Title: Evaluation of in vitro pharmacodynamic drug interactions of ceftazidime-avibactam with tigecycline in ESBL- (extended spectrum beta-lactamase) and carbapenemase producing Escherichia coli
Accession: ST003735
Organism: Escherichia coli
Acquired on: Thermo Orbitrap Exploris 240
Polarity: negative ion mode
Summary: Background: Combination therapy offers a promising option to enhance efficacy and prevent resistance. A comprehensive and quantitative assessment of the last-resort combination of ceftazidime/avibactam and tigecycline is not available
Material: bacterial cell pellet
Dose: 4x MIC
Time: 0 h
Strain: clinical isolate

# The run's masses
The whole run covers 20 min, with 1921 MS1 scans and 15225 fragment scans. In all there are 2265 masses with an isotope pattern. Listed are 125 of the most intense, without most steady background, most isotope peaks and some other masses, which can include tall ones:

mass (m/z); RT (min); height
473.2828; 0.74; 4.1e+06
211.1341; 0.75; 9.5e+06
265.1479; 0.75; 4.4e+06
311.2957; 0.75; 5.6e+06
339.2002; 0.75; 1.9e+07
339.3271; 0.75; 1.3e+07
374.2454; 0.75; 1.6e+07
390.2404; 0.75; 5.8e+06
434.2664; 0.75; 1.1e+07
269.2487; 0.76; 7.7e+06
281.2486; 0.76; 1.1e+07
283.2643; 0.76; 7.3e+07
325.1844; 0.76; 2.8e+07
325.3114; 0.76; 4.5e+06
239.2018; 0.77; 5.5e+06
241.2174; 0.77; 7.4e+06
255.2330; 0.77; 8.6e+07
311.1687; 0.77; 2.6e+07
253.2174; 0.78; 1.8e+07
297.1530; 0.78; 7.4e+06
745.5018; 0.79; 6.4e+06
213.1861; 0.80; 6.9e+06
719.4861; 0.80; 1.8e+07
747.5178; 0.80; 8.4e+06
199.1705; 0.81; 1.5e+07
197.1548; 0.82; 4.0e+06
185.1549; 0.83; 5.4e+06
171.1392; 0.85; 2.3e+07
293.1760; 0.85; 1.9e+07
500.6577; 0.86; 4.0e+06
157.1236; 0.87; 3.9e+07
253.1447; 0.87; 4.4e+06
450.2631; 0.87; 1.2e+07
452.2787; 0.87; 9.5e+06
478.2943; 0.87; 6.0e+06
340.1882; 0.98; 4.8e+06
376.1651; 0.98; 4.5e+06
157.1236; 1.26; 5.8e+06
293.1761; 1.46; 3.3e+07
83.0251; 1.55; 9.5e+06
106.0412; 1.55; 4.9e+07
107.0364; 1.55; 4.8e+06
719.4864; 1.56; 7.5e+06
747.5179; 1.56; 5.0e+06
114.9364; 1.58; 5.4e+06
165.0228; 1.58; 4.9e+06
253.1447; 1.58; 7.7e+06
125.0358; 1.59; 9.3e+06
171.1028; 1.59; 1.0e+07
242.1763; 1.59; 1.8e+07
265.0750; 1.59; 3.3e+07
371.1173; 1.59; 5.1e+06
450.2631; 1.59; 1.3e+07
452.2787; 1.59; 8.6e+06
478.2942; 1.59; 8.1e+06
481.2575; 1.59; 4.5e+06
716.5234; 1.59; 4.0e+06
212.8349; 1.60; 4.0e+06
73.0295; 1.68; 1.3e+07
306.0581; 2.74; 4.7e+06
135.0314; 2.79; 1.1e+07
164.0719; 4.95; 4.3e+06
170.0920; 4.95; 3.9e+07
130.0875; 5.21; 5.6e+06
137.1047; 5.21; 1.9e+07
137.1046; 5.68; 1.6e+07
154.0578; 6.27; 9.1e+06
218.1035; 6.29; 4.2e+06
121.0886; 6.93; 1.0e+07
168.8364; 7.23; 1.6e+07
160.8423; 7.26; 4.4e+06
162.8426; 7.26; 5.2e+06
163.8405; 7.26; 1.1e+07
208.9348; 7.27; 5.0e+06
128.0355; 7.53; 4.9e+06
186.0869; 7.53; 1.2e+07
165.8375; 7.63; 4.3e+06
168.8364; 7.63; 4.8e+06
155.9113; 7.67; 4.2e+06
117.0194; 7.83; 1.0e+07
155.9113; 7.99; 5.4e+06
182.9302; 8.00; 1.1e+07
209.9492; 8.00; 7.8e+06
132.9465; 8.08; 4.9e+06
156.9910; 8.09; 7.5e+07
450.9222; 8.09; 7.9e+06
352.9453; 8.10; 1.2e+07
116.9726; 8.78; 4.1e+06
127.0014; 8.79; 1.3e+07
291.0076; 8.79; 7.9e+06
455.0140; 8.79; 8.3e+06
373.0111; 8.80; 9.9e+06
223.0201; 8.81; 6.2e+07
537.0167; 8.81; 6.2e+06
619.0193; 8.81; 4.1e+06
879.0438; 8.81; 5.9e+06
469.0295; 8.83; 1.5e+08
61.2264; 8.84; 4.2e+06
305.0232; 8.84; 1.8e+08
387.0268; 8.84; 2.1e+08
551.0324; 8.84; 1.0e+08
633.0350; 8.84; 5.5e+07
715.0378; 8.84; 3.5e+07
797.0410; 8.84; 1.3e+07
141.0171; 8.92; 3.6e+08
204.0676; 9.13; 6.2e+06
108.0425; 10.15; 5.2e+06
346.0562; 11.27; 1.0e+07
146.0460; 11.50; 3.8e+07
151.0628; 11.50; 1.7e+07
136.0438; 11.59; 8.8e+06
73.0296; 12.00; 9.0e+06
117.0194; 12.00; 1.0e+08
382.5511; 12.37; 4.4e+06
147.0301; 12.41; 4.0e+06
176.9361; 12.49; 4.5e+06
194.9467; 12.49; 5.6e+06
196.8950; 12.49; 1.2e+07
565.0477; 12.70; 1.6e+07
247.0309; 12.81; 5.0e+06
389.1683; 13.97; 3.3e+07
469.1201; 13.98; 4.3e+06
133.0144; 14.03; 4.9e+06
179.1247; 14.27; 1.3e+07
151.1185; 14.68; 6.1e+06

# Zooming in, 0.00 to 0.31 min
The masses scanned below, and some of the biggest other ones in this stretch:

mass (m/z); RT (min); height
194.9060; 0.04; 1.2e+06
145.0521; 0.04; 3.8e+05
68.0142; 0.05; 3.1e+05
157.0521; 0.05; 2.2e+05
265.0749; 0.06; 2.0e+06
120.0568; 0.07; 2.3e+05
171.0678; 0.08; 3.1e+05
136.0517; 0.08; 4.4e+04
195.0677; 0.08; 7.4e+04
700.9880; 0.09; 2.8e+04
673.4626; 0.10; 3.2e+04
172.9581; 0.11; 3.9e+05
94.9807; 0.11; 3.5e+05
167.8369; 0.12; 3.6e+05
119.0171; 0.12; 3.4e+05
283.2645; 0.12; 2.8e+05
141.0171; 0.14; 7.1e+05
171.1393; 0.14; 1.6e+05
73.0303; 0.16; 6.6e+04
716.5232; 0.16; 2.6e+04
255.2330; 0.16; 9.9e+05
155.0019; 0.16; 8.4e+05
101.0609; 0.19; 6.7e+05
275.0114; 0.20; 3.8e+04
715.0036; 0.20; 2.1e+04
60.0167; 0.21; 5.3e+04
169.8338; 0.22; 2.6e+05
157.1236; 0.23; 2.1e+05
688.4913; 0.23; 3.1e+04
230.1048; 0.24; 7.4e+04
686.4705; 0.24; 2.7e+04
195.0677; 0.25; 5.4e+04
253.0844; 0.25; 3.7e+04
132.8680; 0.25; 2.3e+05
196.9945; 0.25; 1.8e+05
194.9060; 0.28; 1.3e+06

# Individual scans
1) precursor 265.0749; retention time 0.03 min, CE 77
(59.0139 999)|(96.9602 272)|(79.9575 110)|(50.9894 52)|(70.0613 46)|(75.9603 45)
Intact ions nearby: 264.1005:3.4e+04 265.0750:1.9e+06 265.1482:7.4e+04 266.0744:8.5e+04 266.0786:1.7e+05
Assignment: Best ion formula, uncertain: C10H17O6S-. This scan alone may not settle the call.
Peak formulas, by exact mass:
- 59.0139: C2H3O2-
- 96.9602: HO4S-

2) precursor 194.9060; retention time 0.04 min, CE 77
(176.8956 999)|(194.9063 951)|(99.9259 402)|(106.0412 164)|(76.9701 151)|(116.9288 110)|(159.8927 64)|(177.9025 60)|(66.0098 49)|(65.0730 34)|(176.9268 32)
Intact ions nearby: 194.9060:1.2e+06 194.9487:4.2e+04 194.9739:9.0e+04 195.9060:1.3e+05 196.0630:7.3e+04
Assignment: Likely inorganic or metal-containing ion.

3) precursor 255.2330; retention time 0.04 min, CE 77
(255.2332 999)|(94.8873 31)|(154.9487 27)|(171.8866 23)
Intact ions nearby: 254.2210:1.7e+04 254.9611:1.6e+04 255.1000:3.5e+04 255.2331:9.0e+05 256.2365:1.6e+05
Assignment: Best ion formula, uncertain: C16H31O2-.

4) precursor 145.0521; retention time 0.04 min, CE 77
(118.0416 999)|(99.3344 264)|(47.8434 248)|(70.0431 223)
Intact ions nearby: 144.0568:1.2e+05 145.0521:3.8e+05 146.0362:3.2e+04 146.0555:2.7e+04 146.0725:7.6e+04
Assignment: Likely formula C7H6N4 ([M-H]-, ion C7H5N4-). This scan alone may not settle the call.
Peak formulas, by exact mass:
- 118.0416: C6H4N3-

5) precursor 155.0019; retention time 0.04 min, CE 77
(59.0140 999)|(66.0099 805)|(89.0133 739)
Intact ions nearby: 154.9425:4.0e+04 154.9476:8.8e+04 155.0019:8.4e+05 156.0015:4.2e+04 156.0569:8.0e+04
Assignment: Best ion formula, uncertain: C3H7O5S-. This scan alone may not settle the call.

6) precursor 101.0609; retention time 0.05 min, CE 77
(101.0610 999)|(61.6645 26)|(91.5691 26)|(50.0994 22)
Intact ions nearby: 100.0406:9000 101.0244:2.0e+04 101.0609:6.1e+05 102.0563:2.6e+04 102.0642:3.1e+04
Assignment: The ion is C5H9O2-. This scan alone may not settle the call.

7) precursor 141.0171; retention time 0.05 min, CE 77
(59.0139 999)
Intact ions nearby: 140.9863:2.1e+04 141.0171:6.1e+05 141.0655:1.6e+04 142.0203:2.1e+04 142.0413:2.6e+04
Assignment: Best ion formula, uncertain: C4H6NaO4-. This ion alone may not settle the call.
Peak formulas, by exact mass:
- 59.0139: C2H3O2-

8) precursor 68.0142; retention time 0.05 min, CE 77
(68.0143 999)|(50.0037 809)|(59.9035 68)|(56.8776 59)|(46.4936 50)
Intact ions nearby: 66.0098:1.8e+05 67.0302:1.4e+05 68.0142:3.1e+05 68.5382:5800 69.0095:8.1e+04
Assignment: Likely formula C3H3NO ([M-H]-, ion C3H2NO-). This scan alone may not settle the call.
Peak formulas, by exact mass:
- 50.0037: C3N-
- 68.0143: precursor

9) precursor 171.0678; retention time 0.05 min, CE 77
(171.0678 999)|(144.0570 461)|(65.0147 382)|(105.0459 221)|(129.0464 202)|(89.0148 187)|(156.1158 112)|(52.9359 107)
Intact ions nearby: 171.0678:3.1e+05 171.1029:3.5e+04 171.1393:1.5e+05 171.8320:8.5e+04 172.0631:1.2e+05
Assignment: Likely formula C9H8N4 ([M-H]-, ion C9H7N4-). This scan alone may not settle the call.
Peak formulas, by exact mass:
- 65.0147: C3HN2-
- 105.0459: C6H5N2-
- 129.0464: C8H5N2-
- 144.0570: C8H6N3-
- 171.0678: precursor

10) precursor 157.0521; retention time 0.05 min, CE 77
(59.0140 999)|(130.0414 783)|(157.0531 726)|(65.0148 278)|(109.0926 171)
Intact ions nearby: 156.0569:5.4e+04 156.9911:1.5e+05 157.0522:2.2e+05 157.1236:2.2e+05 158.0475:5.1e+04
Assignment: Likely formula C8H6N4 ([M-H]-, ion C8H5N4-). The spectrum may be mixed.

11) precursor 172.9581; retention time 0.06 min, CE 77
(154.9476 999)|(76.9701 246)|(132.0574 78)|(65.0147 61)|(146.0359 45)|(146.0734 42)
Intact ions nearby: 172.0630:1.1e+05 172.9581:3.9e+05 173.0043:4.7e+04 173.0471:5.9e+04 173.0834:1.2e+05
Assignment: The ion is C2H5O5S2-. This scan alone may not settle the call.
Peak formulas, by exact mass:
- 76.9701: CHO2S-
- 154.9476: C2H3O4S2-

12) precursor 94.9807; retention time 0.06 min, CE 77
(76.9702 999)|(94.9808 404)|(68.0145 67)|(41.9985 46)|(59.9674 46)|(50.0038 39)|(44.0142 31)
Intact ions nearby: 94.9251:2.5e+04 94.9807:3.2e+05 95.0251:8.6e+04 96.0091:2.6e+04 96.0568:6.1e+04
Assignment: The ion is CH3O3S-. This scan alone may not settle the call.
Peak formulas, by exact mass:
- 76.9702: CHO2S-
- 94.9808: precursor
Chance of each structure for CH4O3S [M-H]-:
- Methanesulfonic acid, CS(=O)(=O)O 22%
- C=S(=O)(O)O 5%
- hydroxymethanesulfinic acid, O=S(O)CO 3%
- something else 70%

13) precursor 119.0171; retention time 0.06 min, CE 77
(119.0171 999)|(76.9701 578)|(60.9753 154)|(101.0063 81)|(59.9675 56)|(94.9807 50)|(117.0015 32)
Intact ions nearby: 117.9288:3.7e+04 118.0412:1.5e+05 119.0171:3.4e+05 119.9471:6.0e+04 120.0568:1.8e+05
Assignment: Best ion formula, uncertain: C4H7O2S-. Class: Sulfonyls.
Peak formulas, by exact mass:
- 60.9753: CHOS-
- 76.9701: CHO2S-
- 101.0063: C4H5OS-
- 119.0171: precursor

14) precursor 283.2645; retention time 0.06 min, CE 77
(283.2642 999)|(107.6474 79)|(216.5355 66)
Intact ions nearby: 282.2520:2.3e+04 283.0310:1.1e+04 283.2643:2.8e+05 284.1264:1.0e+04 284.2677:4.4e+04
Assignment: The ion is C18H35O2-. This scan alone may not settle the call.

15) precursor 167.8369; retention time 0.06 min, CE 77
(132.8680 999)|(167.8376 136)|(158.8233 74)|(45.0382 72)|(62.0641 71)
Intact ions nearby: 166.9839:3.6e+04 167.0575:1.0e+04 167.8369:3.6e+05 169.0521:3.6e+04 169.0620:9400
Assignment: Likely inorganic or metal-containing ion.

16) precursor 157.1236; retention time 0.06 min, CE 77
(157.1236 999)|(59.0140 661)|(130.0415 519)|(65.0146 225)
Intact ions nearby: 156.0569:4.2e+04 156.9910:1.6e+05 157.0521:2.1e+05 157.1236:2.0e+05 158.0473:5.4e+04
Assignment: Likely formula C9H18O2 ([M-H]-, ion C9H17O2-). The spectrum may be mixed.

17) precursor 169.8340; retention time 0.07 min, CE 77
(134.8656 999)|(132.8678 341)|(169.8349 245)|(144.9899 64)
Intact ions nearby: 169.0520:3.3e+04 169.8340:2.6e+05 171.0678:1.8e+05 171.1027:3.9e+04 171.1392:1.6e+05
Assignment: Likely inorganic or metal-containing ion. This scan alone may not settle the call.

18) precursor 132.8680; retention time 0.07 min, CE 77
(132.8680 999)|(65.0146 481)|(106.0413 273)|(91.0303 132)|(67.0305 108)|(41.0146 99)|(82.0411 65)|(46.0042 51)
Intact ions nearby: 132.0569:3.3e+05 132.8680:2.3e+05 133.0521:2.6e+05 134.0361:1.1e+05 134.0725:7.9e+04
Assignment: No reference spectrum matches. No confident formula. The spectrum may be mixed.

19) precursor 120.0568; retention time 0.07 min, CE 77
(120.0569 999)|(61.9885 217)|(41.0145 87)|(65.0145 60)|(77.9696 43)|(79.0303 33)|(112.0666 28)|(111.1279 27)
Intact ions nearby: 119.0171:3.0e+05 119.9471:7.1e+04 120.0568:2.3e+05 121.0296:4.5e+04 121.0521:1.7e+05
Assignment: The ion is C6H6N3-.

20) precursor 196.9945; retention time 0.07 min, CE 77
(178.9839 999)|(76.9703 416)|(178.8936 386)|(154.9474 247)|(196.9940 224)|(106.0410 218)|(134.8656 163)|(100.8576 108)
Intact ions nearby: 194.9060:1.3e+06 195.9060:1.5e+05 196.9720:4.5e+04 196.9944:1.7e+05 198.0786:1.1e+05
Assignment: Likely inorganic or metal-containing ion.

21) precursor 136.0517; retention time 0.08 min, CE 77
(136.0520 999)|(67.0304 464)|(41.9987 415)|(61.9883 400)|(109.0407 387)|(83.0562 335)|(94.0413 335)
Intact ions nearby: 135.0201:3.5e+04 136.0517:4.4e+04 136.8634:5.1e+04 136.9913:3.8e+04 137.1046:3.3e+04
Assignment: The ion is C6H6N3O-.
Peak formulas, by exact mass:
- 41.9987: CNO-
- 67.0304: C3H3N2-
- 94.0413: C4H4N3-
- 109.0407: C5H5N2O-
- 136.0520: precursor

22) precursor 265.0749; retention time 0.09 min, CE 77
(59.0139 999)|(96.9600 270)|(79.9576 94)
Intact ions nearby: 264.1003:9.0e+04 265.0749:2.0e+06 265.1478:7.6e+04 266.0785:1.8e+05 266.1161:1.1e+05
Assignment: Best ion formula, uncertain: C10H17O6S-. This scan alone may not settle the call.
Peak formulas, by exact mass:
- 59.0139: C2H3O2-
- 96.9600: HO4S-

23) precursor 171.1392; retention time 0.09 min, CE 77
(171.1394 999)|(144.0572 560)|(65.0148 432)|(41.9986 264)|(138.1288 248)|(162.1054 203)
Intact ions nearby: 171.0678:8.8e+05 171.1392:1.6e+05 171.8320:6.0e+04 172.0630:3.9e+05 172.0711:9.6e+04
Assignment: Best ion formula, uncertain: C10H19O2-. The spectrum may be mixed.

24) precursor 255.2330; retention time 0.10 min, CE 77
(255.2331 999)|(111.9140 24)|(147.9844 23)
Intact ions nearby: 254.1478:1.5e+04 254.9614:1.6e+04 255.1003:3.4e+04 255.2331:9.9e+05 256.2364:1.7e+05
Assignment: The ion is C16H31O2-. This scan alone may not settle the call.

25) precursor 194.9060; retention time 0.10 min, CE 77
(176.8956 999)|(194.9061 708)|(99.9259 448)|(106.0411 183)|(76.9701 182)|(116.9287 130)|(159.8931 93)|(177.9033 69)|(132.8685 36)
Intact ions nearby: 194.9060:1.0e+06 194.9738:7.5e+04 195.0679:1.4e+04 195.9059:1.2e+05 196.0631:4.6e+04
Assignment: Likely inorganic or metal-containing ion.

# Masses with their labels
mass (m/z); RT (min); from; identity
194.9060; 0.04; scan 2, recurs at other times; probably an inorganic or metal-containing ion (perhaps background, or a peak's tail)
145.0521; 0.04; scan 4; probably C7H6N4 [M-H]-
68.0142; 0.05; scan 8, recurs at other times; probably C3H3NO [M-H]- (perhaps background, or a peak's tail)
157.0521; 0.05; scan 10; probably C8H6N4 [M-H]- (the spectrum may be mixed)
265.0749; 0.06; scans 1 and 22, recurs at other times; tentatively C10H17O6S- (perhaps background, or a peak's tail)
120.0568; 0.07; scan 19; probably C6H6N3-
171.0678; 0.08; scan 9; probably C9H8N4 [M-H]-
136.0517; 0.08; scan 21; C6H6N3O-
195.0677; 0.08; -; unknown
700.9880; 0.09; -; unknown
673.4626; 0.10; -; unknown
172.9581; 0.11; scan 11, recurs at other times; probably C2H5O5S2- (perhaps background, or a peak's tail)
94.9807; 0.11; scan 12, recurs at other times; probably CH3O3S- (perhaps background, or a peak's tail)
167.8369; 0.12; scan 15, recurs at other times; probably an inorganic or metal-containing ion (perhaps background, or a peak's tail)
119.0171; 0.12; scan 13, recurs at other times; tentatively C4H7O2S- (perhaps background, or a peak's tail)
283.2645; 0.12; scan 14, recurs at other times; probably C18H35O2- (perhaps background, or a peak's tail)
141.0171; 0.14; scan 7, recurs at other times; tentatively C4H6NaO4- (perhaps background, or a peak's tail)
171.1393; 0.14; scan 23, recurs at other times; tentatively C10H19O2- (the spectrum may be mixed) (perhaps background, or a peak's tail)
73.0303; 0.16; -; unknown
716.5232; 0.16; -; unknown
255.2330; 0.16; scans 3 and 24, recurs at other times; tentatively C16H31O2- (perhaps background, or a peak's tail)
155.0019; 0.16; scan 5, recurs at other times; tentatively C3H7O5S- (perhaps background, or a peak's tail)
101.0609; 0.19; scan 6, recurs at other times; probably C5H9O2- (perhaps background, or a peak's tail)
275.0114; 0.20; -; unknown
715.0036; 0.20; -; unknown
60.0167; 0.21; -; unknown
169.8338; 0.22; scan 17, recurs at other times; probably an inorganic or metal-containing ion (perhaps background, or a peak's tail)
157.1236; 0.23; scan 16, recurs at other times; probably C9H18O2 [M-H]- (the spectrum may be mixed) (perhaps background, or a peak's tail)
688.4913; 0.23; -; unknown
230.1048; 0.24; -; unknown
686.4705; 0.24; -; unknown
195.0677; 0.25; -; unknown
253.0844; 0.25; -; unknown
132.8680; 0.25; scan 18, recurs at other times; unknown (perhaps background, or a peak's tail)
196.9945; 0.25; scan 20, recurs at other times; probably an inorganic or metal-containing ion (perhaps background, or a peak's tail)
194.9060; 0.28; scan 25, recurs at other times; probably an inorganic or metal-containing ion (perhaps background, or a peak's tail)